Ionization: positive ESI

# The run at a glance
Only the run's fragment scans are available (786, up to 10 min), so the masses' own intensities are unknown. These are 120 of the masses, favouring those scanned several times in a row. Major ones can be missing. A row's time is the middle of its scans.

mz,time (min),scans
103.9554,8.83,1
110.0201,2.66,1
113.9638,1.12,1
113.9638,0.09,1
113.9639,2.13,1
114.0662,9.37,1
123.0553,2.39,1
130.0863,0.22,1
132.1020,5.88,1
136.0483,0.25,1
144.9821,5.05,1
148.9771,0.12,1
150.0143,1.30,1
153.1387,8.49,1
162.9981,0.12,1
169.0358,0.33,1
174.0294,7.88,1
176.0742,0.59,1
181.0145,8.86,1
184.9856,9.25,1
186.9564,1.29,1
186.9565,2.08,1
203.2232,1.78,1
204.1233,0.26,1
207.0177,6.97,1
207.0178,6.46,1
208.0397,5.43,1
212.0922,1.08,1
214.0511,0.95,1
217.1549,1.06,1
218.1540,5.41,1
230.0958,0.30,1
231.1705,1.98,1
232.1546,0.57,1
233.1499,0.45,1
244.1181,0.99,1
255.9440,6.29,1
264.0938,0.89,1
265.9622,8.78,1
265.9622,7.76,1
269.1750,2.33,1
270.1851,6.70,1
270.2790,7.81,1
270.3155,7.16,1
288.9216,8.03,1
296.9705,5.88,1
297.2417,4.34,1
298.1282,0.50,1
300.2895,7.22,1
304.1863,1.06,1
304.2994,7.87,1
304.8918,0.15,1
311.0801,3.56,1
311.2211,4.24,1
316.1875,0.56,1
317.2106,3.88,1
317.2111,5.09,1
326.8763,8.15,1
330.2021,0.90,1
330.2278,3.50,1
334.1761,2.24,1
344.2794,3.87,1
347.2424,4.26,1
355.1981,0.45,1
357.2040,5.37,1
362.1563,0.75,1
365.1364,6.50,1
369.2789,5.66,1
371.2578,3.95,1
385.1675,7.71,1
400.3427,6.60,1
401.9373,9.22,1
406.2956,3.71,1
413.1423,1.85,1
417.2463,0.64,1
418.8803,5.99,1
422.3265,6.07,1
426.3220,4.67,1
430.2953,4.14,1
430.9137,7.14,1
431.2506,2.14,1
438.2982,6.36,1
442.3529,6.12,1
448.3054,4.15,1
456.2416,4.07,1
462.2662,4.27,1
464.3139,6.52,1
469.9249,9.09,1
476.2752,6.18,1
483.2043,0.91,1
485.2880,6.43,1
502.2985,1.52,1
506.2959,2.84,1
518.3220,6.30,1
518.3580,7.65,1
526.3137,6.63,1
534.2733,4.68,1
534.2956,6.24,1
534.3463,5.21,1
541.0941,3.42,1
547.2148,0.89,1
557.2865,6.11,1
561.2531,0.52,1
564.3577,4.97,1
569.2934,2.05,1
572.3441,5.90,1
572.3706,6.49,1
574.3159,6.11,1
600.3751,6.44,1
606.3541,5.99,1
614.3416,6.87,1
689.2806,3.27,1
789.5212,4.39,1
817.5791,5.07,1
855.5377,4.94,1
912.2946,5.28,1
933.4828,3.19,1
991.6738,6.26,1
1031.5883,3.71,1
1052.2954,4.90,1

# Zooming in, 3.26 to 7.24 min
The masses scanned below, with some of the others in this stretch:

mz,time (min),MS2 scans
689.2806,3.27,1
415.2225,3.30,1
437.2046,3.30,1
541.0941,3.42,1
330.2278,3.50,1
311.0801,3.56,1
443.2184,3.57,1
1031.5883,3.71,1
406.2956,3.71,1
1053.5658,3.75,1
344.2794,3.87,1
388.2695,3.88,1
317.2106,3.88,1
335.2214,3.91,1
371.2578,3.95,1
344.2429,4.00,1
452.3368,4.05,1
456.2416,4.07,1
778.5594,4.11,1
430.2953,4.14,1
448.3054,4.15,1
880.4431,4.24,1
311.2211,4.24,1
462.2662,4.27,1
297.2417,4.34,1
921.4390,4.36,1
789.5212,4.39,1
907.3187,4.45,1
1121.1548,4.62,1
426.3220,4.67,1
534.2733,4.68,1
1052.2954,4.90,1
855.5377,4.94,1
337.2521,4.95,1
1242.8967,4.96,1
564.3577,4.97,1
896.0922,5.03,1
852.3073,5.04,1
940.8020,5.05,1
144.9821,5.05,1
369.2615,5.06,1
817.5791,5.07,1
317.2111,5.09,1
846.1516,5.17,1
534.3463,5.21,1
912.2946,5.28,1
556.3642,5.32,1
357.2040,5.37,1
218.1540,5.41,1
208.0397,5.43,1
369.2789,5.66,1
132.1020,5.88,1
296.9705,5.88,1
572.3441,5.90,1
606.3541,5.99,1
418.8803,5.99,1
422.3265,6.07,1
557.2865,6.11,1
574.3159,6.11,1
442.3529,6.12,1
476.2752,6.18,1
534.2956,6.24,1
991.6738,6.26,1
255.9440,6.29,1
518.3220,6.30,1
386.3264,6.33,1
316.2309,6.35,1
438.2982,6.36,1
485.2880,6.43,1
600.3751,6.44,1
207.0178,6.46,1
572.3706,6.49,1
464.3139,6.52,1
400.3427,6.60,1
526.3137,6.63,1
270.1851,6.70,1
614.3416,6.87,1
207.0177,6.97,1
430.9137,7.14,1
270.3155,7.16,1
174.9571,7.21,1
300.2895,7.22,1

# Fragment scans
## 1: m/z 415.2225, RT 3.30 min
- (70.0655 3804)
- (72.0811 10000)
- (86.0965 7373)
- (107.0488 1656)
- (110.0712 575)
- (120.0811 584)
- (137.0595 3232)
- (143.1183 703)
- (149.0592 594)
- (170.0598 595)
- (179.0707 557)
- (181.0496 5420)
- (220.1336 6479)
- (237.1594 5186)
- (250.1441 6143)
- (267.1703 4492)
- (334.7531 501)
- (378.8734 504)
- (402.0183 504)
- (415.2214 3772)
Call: Ion C23H31N2O5+, likely [M+H]+ of C23H30N2O5; structure open. Class: Phenols.
Possible structures for C23H30N2O5 [M+H]+ (probability):
- COc1cc(CCC(=O)NCCCCNC(=O)CCc2ccc(O)cc2)ccc1O (in silico) 21%
- something else 79%
Peaks:
- 70.0655 C4H8N+
- 72.0811 C4H10N+
- 86.0965 C5H12N+
- 107.0488 C7H7O+
- 120.0811 C8H10N+
- 137.0595 C8H9O2+
- 143.1183 C7H15N2O+
- 149.0592 C9H9O2+
- 170.0598 C11H8NO+
- 179.0707 C10H11O3+
- 181.0496 C9H9O4+
- 220.1336 C13H18NO2+
- 237.1594 C13H21N2O2+
- 250.1441 C14H20NO3+
- 267.1703 C14H23N2O3+
- 415.2214 C23H31N2O5+ (precursor)

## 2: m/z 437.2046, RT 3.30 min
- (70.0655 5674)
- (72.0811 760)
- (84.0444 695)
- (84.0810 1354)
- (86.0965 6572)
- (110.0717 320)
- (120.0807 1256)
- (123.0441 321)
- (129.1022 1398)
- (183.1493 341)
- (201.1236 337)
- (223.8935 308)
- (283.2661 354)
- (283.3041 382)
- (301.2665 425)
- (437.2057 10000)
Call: Comes out with scan 1, and together they fit one molecule, C23H30N2O5, as [M+H]+ there and [M+Na]+ here. The ion is then C23H30N2NaO5+.
Peaks:
- 70.0655 C4H8N+
- 72.0811 C4H10N+
- 84.0444 C4H6NO+
- 84.0810 C5H10N+
- 86.0965 C5H12N+
- 120.0807 C8H10N+
- 123.0441 C7H7O2+
- 129.1022 C6H13N2O+
- 183.1493 C10H19N2O+
- 201.1236 C9H17N2O3+
- 437.2057 C23H30N2NaO5+ (precursor)

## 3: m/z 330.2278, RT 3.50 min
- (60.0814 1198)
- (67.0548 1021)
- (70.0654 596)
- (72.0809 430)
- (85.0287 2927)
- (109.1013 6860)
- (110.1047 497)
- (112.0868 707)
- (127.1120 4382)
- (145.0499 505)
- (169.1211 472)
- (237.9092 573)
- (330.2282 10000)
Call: [M+H]+ of CAR 10:1;O, C17H31NO5 (rule-based lipid annotation).
Peaks:
- 60.0814 C3H10N+
- 67.0548 C5H7+
- 70.0654 C4H8N+
- 72.0809 C4H10N+
- 85.0287 C4H5O2+
- 109.1013 C8H13+
- 127.1120 C8H15O+
- 145.0499 C6H9O4+
- 330.2282 C17H32NO5+ (precursor)

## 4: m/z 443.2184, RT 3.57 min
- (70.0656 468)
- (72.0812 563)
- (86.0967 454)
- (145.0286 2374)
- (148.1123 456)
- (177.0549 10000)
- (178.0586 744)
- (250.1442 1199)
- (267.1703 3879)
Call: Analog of Diferuloyl putrescine (COc1cc(C=CC(=O)NCCCCNC(=O)C=Cc2ccc(O)c(OC)c2)ccc1O); mass difference +2.0157, +H2. (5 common, 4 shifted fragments) Ion C24H31N2O6+, neutral C24H30N2O6. Reads as two more hydrogens (a reduced form). The formula is firmer than the structure.
Peaks:
- 145.0286 C9H5O2+
- 177.0549 C10H9O3+
- 250.1442 C14H20NO3+
- 267.1703 C14H23N2O3+

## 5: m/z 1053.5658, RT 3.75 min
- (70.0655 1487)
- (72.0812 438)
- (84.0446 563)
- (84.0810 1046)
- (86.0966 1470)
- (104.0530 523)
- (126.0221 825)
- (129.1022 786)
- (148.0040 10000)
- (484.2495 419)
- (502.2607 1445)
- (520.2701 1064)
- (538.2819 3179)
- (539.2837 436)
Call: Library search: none. No confident formula. Small ions: 129.1022 C6H13N2O+, 86.0966 C5H12N+, 84.0810 C5H10N+, 84.0446 C4H6NO+, 70.0655 C4H8N+.

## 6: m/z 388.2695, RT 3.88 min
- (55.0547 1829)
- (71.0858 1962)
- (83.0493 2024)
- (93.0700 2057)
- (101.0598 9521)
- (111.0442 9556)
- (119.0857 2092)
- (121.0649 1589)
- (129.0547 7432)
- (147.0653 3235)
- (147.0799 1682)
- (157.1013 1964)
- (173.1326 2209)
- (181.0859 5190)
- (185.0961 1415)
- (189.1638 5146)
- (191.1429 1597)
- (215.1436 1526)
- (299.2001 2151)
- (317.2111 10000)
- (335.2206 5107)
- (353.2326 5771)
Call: [M+NH4]+ of C20H34O6; best candidate, uncertain: 6-keto-PGF1a, CCCCCC(O)C=CC1C(O)CC(O)C1CC(=O)CCCCC(=O)O. Class: Fatty Acyls.
Possible structures for C20H34O6 [M+NH4]+ (probability):
- 6-keto-PGF1a, CCCCCC(O)C=CC1C(O)CC(O)C1CC(=O)CCCCC(=O)O 60%
- CCCCCC(O)C=CC1C(O)CC2OC(C(O)CCCC(=O)O)CC21 5%
- CCCCCC=CCC(O)C=CC(O)C1CC(O)C(CCCC(=O)O)O1 4%
- something else 31%
Peaks:
- 55.0547 C4H7+
- 71.0858 C5H11+
- 83.0493 C5H7O+
- 93.0700 C7H9+
- 101.0598 C5H9O2+
- 111.0442 C6H7O2+
- 119.0857 C9H11+
- 121.0649 C8H9O+
- 129.0547 C6H9O3+
- 147.0653 C6H11O4+
- 147.0799 C10H11O+
- 157.1013 C12H13+
- 173.1326 C13H17+
- 181.0859 C10H13O3+
- 185.0961 C13H13O+
- 189.1638 C14H21+
- 191.1429 C13H19O+
- 299.2001 C20H27O2+
- 317.2111 C20H29O3+
- 335.2206 C20H31O4+ (loss of 2 H2O + NH3)
- 353.2326 C20H33O5+ (loss of H2O + NH3)

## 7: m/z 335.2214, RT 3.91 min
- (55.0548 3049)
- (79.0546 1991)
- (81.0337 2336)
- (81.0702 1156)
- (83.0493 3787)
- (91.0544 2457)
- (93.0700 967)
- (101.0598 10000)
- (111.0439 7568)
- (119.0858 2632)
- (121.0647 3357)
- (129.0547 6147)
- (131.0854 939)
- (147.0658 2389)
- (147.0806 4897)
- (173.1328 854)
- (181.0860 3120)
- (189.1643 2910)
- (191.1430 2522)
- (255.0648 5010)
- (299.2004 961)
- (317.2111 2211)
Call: Comes out with scan 6, and the two masses fit one molecule, C20H34O6, as [M+NH4]+ there and [M+H-2H2O]+ here. That would make the ion C20H31O4+.
Peaks:
- 55.0548 C4H7+
- 79.0546 C6H7+
- 81.0337 C5H5O+
- 81.0702 C6H9+
- 83.0493 C5H7O+
- 91.0544 C7H7+
- 93.0700 C7H9+
- 101.0598 C5H9O2+
- 111.0439 C6H7O2+
- 119.0858 C9H11+
- 121.0647 C8H9O+
- 129.0547 C6H9O3+
- 131.0854 C10H11+
- 147.0658 C6H11O4+
- 147.0806 C10H11O+
- 173.1328 C13H17+
- 181.0860 C10H13O3+
- 189.1643 C14H21+
- 191.1430 C13H19O+
- 299.2004 C20H27O2+ (loss of 2 H2O)
- 317.2111 C20H29O3+ (loss of H2O)

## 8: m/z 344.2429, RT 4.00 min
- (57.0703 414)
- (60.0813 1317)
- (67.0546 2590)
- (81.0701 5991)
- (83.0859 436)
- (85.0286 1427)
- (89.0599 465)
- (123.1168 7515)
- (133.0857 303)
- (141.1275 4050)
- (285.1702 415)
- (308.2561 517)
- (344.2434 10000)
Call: Ion C18H34NO5+, likely [M+H]+ of C18H33NO5; structure open.
Peaks:
- 57.0703 C4H9+
- 60.0813 C3H10N+
- 67.0546 C5H7+
- 81.0701 C6H9+
- 83.0859 C6H11+
- 85.0286 C4H5O2+
- 123.1168 C9H15+
- 141.1275 C9H17O+
- 285.1702 C15H25O5+ (loss of C3H9N)
- 344.2434 C18H34NO5+ (precursor)

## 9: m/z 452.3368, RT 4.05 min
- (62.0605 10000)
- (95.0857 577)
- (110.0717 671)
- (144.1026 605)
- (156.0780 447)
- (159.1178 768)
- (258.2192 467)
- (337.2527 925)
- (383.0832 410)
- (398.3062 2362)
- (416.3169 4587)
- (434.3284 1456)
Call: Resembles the [M+H]+ spectrum of Val-gMCA (CC(C)C(NC(=O)CCC(C)C1CCC2C3C(O)C(O)C4CC(O)CCC4(C)C3CCC12C)C(=O)O, m/z 508.3633); the precursor differs by -C3H4O. (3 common, 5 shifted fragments) Likely C26H45NO5, observed as [M+H]+. The link is tentative.
Peaks:
- 62.0605 C2H8NO+
- 95.0857 C7H11+
- 144.1026 C7H14NO2+
- 159.1178 C12H15+
- 337.2527 C24H33O+
- 398.3062 C26H40NO2+ (loss of 3 H2O)
- 416.3169 C26H42NO3+ (loss of 2 H2O)
- 434.3284 C26H44NO4+ (loss of H2O)

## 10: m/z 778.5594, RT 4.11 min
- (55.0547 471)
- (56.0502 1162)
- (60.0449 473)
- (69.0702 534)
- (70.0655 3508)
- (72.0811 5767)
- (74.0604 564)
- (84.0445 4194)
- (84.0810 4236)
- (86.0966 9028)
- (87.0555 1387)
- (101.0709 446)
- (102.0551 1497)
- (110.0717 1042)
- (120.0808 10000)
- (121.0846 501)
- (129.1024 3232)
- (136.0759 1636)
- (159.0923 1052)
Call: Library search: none. No confident formula. Small ions: 159.0923 C10H11N2+, 136.0759 C8H10NO+, 129.1024 C6H13N2O+, 120.0808 C8H10N+, 102.0551 C4H8NO2+, 87.0555 C3H7N2O+, 86.0966 C5H12N+, 84.0810 C5H10N+, 84.0445 C4H6NO+, 74.0604 C3H8NO+, 72.0811 C4H10N+, 70.0655 C4H8N+, 69.0702 C5H9+, 56.0502 C3H6N+.

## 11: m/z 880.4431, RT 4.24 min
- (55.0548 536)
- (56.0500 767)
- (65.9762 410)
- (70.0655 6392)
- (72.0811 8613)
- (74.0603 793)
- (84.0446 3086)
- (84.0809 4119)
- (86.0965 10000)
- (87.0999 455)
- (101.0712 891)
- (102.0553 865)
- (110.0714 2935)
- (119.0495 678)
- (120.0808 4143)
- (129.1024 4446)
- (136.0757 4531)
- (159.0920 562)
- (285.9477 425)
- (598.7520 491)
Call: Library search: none. No confident formula. Small ions: 159.0920 C10H11N2+, 136.0757 C8H10NO+, 129.1024 C6H13N2O+, 120.0808 C8H10N+, 110.0714 C5H8N3+, 102.0553 C4H8NO2+, 101.0712 C4H9N2O+, 86.0965 C5H12N+, 84.0809 C5H10N+, 84.0446 C4H6NO+, 74.0603 C3H8NO+, 72.0811 C4H10N+, 70.0655 C4H8N+, 56.0500 C3H6N+, 55.0548 C4H7+.

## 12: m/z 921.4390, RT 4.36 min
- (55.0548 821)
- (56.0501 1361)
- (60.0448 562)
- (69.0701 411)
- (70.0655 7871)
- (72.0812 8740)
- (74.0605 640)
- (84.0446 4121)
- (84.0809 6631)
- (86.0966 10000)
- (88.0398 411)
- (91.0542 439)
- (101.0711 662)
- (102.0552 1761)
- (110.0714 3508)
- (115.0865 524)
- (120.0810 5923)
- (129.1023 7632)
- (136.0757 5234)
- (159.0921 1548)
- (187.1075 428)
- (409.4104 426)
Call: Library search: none. No confident formula. Small ions: 159.0921 C10H11N2+, 136.0757 C8H10NO+, 129.1023 C6H13N2O+, 120.0810 C8H10N+, 115.0865 C5H11N2O+, 110.0714 C5H8N3+, 102.0552 C4H8NO2+, 101.0711 C4H9N2O+, 86.0966 C5H12N+, 84.0809 C5H10N+, 84.0446 C4H6NO+, 74.0605 C3H8NO+, 72.0812 C4H10N+, 70.0655 C4H8N+, 60.0448 C2H6NO+, 56.0501 C3H6N+, 55.0548 C4H7+.

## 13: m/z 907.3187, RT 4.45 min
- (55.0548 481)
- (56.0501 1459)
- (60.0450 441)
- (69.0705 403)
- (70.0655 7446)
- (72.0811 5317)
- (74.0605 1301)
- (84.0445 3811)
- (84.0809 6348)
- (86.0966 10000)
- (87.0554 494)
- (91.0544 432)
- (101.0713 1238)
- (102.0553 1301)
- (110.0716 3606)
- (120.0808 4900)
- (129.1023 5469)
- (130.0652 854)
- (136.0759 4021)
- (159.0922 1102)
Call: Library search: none. No confident formula. Small ions: 159.0922 C10H11N2+, 136.0759 C8H10NO+, 130.0652 C9H8N+, 129.1023 C6H13N2O+, 120.0808 C8H10N+, 110.0716 C5H8N3+, 102.0553 C4H8NO2+, 101.0713 C4H9N2O+, 86.0966 C5H12N+, 84.0809 C5H10N+, 84.0445 C4H6NO+, 74.0605 C3H8NO+, 72.0811 C4H10N+, 70.0655 C4H8N+, 56.0501 C3H6N+.

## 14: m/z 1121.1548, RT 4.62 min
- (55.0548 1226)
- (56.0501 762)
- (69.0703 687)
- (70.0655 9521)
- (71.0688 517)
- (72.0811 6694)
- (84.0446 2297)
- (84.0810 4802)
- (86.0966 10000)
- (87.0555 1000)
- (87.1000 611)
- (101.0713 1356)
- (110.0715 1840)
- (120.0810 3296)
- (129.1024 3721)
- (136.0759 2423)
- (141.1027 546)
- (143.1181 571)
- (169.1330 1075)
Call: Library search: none. No confident formula. Small ions: 143.1181 C7H15N2O+, 141.1027 C7H13N2O+, 136.0759 C8H10NO+, 129.1024 C6H13N2O+, 120.0810 C8H10N+, 110.0715 C5H8N3+, 101.0713 C4H9N2O+, 87.0555 C3H7N2O+, 86.0966 C5H12N+, 84.0810 C5H10N+, 84.0446 C4H6NO+, 72.0811 C4H10N+, 70.0655 C4H8N+, 69.0703 C5H9+, 56.0501 C3H6N+, 55.0548 C4H7+.

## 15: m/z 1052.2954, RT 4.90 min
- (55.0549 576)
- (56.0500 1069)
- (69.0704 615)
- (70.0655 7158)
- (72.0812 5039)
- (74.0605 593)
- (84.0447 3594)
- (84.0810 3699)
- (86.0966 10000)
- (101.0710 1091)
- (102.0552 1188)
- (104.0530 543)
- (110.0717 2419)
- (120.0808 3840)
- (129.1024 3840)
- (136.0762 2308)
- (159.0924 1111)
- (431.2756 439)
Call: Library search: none. No confident formula. Small ions: 159.0924 C10H11N2+, 136.0762 C8H10NO+, 129.1024 C6H13N2O+, 120.0808 C8H10N+, 102.0552 C4H8NO2+, 101.0710 C4H9N2O+, 86.0966 C5H12N+, 84.0810 C5H10N+, 84.0447 C4H6NO+, 74.0605 C3H8NO+, 72.0812 C4H10N+, 70.0655 C4H8N+, 69.0704 C5H9+, 56.0500 C3H6N+, 55.0549 C4H7+.

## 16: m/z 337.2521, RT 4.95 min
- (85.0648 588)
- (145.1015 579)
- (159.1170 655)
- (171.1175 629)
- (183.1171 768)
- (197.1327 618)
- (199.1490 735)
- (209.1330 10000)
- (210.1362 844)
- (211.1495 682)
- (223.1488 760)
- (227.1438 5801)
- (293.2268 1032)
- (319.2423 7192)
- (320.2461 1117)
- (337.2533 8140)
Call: Best ion formula, uncertain: C24H33O+.
Peaks:
- 85.0648 C5H9O+
- 145.1015 C11H13+
- 159.1170 C12H15+
- 171.1175 C13H15+
- 183.1171 C14H15+
- 197.1327 C15H17+
- 199.1490 C15H19+
- 209.1330 C16H17+
- 223.1488 C17H19+
- 227.1438 C16H19O+
- 293.2268 C22H29+ (loss of C2H4O)
- 319.2423 C24H31+ (loss of H2O)
- 337.2533 C24H33O+ (precursor)

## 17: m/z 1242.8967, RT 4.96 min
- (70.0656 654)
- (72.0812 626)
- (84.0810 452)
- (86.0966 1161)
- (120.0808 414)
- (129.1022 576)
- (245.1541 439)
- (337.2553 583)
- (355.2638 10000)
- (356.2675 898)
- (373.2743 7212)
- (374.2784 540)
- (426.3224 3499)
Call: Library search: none. No confident formula. Small ions: 129.1022 C6H13N2O+, 86.0966 C5H12N+, 72.0812 C4H10N+, 70.0656 C4H8N+.

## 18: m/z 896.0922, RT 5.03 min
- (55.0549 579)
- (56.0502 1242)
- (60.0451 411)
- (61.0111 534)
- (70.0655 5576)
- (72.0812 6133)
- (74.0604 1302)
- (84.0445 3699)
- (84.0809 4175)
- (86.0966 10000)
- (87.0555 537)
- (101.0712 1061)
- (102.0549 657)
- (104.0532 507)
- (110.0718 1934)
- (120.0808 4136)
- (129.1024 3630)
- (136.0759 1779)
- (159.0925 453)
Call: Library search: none. No confident formula. Small ions: 136.0759 C8H10NO+, 129.1024 C6H13N2O+, 120.0808 C8H10N+, 102.0549 C4H8NO2+, 101.0712 C4H9N2O+, 87.0555 C3H7N2O+, 86.0966 C5H12N+, 84.0809 C5H10N+, 84.0445 C4H6NO+, 74.0604 C3H8NO+, 72.0812 C4H10N+, 70.0655 C4H8N+, 56.0502 C3H6N+, 55.0549 C4H7+.

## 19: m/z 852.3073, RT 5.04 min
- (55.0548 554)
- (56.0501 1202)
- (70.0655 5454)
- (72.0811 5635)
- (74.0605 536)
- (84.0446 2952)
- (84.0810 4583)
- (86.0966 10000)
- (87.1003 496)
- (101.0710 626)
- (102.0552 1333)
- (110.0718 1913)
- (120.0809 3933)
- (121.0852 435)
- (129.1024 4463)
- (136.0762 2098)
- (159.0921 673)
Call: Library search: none. No confident formula. Small ions: 159.0921 C10H11N2+, 136.0762 C8H10NO+, 129.1024 C6H13N2O+, 120.0809 C8H10N+, 102.0552 C4H8NO2+, 101.0710 C4H9N2O+, 86.0966 C5H12N+, 84.0810 C5H10N+, 84.0446 C4H6NO+, 74.0605 C3H8NO+, 72.0811 C4H10N+, 70.0655 C4H8N+, 56.0501 C3H6N+, 55.0548 C4H7+.

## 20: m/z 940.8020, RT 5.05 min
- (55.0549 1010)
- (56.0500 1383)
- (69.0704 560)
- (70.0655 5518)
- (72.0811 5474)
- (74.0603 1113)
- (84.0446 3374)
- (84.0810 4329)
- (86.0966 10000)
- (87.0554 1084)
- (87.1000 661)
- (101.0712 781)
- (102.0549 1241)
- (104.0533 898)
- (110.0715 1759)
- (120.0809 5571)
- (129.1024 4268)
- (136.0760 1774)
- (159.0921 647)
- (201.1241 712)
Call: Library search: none. No confident formula. Small ions: 159.0921 C10H11N2+, 136.0760 C8H10NO+, 129.1024 C6H13N2O+, 120.0809 C8H10N+, 110.0715 C5H8N3+, 102.0549 C4H8NO2+, 101.0712 C4H9N2O+, 87.0554 C3H7N2O+, 86.0966 C5H12N+, 84.0810 C5H10N+, 84.0446 C4H6NO+, 74.0603 C3H8NO+, 72.0811 C4H10N+, 70.0655 C4H8N+, 69.0704 C5H9+, 56.0500 C3H6N+, 55.0549 C4H7+.

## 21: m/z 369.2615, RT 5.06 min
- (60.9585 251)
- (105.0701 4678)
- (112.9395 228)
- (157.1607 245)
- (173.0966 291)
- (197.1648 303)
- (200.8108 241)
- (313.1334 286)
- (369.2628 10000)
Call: Ion C19H38NaO5+, likely [M+Na]+ of C19H38O5; structure open. Class: Fatty Acyls. Another ion of the same compound would help confirm this.
Peaks:
- 105.0701 C8H9+
- 369.2628 C19H38NaO5+ (precursor)

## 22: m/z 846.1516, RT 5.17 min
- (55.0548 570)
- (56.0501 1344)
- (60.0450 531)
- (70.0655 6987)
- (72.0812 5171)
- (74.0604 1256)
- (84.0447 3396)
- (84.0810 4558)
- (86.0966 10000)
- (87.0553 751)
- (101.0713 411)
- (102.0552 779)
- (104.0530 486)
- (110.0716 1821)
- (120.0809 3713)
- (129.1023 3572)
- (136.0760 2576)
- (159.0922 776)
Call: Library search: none. No confident formula. Small ions: 159.0922 C10H11N2+, 136.0760 C8H10NO+, 129.1023 C6H13N2O+, 120.0809 C8H10N+, 110.0716 C5H8N3+, 102.0552 C4H8NO2+, 87.0553 C3H7N2O+, 86.0966 C5H12N+, 84.0810 C5H10N+, 84.0447 C4H6NO+, 74.0604 C3H8NO+, 72.0812 C4H10N+, 70.0655 C4H8N+, 60.0450 C2H6NO+, 56.0501 C3H6N+, 55.0548 C4H7+.

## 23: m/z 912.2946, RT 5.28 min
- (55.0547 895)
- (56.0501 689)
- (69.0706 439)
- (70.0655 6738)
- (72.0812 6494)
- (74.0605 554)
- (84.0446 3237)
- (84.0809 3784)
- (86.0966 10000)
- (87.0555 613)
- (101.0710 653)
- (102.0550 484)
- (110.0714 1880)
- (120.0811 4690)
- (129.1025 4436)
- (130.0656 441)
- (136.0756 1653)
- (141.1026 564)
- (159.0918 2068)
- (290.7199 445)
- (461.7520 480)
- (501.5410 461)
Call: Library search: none. No confident formula. Small ions: 159.0918 C10H11N2+, 141.1026 C7H13N2O+, 129.1025 C6H13N2O+, 120.0811 C8H10N+, 110.0714 C5H8N3+, 101.0710 C4H9N2O+, 87.0555 C3H7N2O+, 86.0966 C5H12N+, 84.0809 C5H10N+, 84.0446 C4H6NO+, 74.0605 C3H8NO+, 72.0812 C4H10N+, 70.0655 C4H8N+, 56.0501 C3H6N+, 55.0547 C4H7+.

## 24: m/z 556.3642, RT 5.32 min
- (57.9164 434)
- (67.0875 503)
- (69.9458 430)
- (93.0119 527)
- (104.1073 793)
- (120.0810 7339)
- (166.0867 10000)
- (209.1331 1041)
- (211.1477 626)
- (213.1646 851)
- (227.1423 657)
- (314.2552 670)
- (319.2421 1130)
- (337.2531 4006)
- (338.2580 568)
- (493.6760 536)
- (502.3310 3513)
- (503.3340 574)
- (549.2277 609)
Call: [M+H]+ of C33H49NO6; best candidate, uncertain: Phe-CA, CC(CCC(=O)NC(Cc1ccccc1)C(=O)O)C1CCC2C3C(O)CC4CC(O)CCC4(C)C3CC(O)C12C. Class: Steroids and steroid derivatives.
Possible structures for C33H49NO6 [M+H]+ (probability):
- Phe-CA, CC(CCC(=O)NC(Cc1ccccc1)C(=O)O)C1CCC2C3C(O)CC4CC(O)CCC4(C)C3CC(O)C12C 53%
- something else 47%
Peaks:
- 104.1073 C5H14NO+
- 120.0810 C8H10N+
- 166.0867 C9H12NO2+
- 209.1331 C16H17+
- 211.1477 C16H19+
- 213.1646 C16H21+
- 227.1423 C16H19O+
- 319.2421 C24H31+
- 337.2531 C24H33O+
- 502.3310 C33H44NO3+ (loss of 3 H2O)

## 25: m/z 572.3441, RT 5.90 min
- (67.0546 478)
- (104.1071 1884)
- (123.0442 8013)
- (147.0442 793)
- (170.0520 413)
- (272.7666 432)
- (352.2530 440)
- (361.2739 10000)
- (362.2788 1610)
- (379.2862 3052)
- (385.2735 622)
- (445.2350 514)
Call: Ion C29H50NO10+, likely [M+NH4]+ of C29H46O10; structure open.
Peaks:
- 67.0546 C5H7+
- 123.0442 C7H7O2+
- 147.0442 C9H7O2+
- 361.2739 C23H37O3+
- 379.2862 C23H39O4+

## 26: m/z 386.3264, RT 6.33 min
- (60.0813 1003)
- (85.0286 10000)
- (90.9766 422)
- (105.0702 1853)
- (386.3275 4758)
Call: The ion is C22H44NO4+. Class: Fatty Acyls.
Peaks:
- 60.0813 C3H10N+
- 85.0286 C4H5O2+
- 105.0702 C8H9+
- 386.3275 C22H44NO4+ (precursor)

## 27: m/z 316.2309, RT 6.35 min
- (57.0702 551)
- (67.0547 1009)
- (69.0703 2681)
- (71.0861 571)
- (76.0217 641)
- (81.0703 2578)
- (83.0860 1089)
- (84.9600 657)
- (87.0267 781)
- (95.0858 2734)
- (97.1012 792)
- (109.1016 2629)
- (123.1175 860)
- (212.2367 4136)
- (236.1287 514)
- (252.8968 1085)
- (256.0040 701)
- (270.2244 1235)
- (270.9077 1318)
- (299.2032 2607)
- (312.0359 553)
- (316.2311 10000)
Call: Ion C17H34NO2S+, likely [M+H]+ of C17H33NO2S; structure open. Class: Carboxylic acids and derivatives.
Possible structures for C17H33NO2S [M+H]+ (probability):
- 2-tridecyl-1,3-thiazolidine-4-carboxylic acid, CCCCCCCCCCCCCC1NC(C(=O)O)CS1 42%
- something else 58%
Peaks:
- 57.0702 C4H9+
- 67.0547 C5H7+
- 69.0703 C5H9+
- 71.0861 C5H11+
- 76.0217 C2H6NS+
- 81.0703 C6H9+
- 83.0860 C6H11+
- 87.0267 C4H7S+
- 95.0858 C7H11+
- 97.1012 C7H13+
- 109.1016 C8H13+
- 123.1175 C9H15+
- 212.2367 C14H30N+
- 270.2244 C16H32NS+ (loss of CH2O2)
- 299.2032 C17H31O2S+ (loss of NH3)
- 316.2311 C17H34NO2S+ (precursor)

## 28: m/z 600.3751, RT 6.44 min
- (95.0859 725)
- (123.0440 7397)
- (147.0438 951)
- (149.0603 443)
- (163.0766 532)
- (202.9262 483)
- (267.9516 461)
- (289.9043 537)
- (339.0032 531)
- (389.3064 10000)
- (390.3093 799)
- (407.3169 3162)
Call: Ion C31H54NO10+, likely [M+NH4]+ of C31H50O10; structure open.
Peaks:
- 95.0859 C7H11+
- 123.0440 C7H7O2+
- 147.0438 C9H7O2+
- 149.0603 C9H9O2+
- 389.3064 C25H41O3+
- 407.3169 C25H43O4+

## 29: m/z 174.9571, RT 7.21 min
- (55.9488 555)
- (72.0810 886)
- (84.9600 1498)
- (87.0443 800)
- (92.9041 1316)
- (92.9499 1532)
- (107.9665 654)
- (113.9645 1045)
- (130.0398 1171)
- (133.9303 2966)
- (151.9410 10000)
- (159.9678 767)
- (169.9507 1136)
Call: Reads as inorganic or metal-containing ion.

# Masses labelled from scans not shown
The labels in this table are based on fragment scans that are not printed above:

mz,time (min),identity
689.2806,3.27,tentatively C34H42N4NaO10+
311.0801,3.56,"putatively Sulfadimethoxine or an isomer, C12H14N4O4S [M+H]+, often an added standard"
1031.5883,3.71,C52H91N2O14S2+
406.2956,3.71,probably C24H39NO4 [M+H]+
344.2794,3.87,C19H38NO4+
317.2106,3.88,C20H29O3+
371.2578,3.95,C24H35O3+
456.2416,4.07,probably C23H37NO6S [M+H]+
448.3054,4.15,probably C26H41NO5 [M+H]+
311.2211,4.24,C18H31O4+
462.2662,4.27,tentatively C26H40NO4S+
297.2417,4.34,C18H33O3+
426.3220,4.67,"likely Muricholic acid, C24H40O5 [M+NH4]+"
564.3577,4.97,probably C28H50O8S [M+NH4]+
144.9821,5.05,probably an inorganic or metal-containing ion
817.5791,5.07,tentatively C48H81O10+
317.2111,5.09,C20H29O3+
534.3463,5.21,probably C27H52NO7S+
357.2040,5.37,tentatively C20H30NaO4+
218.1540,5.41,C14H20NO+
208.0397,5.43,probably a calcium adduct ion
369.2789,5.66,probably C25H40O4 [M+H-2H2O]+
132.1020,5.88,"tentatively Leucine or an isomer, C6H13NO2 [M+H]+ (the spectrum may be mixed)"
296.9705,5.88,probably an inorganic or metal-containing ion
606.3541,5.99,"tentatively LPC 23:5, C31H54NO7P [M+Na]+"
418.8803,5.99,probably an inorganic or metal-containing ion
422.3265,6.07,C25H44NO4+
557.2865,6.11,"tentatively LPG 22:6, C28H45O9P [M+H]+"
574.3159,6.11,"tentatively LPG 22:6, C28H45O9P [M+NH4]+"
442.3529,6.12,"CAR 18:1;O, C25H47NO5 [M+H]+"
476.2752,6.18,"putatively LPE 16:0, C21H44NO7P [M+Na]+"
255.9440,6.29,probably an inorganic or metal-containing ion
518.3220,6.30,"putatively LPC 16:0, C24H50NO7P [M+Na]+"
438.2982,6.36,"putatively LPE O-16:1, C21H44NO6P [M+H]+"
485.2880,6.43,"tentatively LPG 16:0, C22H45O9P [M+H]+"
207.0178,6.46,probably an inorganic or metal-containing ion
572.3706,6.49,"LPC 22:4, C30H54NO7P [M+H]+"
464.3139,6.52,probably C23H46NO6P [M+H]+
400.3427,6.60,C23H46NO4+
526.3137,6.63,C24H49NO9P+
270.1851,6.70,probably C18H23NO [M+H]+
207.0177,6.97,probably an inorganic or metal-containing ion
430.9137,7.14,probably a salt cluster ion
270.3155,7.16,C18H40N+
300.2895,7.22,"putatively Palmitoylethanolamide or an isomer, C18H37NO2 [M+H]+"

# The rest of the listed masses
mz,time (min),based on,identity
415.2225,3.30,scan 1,probably C23H30N2O5 [M+H]+
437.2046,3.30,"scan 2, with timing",probably [M+Na]+ of the molecule that gives 415.2225 (C23H30N2O5)
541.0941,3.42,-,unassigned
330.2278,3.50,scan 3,"CAR 10:1;O, C17H31NO5 [M+H]+"
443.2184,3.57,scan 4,C24H31N2O6+
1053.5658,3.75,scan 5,unassigned
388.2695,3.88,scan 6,"tentatively 6-keto-PGF1a, C20H34O6 [M+NH4]+"
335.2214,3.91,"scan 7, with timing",probably [M+H-2H2O]+ of the molecule that gives 388.2695 (tentatively 6-keto-PGF1a)
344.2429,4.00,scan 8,probably C18H33NO5 [M+H]+
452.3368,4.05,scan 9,probably C26H45NO5 [M+H]+
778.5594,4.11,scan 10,unassigned
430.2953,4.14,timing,probably [M+H-H2O]+ of the molecule that gives 448.3054 (C26H41NO5)
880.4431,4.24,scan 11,unassigned
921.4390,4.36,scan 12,unassigned
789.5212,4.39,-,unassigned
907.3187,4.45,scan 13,unassigned
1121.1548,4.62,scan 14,unassigned
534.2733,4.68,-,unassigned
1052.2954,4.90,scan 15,unassigned
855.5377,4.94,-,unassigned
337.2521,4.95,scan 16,tentatively C24H33O+
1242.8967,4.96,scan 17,unassigned
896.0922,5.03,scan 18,unassigned
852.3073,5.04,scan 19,unassigned
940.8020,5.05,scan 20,unassigned
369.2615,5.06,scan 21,probably C19H38O5 [M+Na]+
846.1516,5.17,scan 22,unassigned
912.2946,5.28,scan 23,unassigned
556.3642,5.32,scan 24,"tentatively Phe-CA, C33H49NO6 [M+H]+"
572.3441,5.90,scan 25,probably C29H46O10 [M+NH4]+
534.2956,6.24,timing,probably [M+K]+ of the molecule that gives 518.3220 (putatively LPC 16:0)
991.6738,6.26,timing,probably [2M+H]+ of the molecule that gives 518.3220 (putatively LPC 16:0)
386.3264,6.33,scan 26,C22H44NO4+
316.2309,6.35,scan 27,probably C17H33NO2S [M+H]+
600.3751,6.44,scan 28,probably C31H50O10 [M+NH4]+
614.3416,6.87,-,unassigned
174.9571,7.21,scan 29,probably an inorganic or metal-containing ion

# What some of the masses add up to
- At 3.30 min, 2 masses probably come from one molecule, C23H30N2O5: 415.2225 [M+H]+ and 437.2046 [M+Na]+.
- At 3.88 min, 2 masses probably come from one molecule, tentatively 6-keto-PGF1a (C20H34O6): 388.2695 [M+NH4]+ and 335.2214 [M+H-2H2O]+.
- At 4.15 min, 2 masses probably come from one molecule, C26H41NO5: 448.3054 [M+H]+ and 430.2953 [M+H-H2O]+.
- At 6.30 min, 3 masses probably come from one molecule, putatively LPC 16:0 (C24H50NO7P): 518.3220 [M+Na]+, 534.2956 [M+K]+ and 991.6738 [2M+H]+.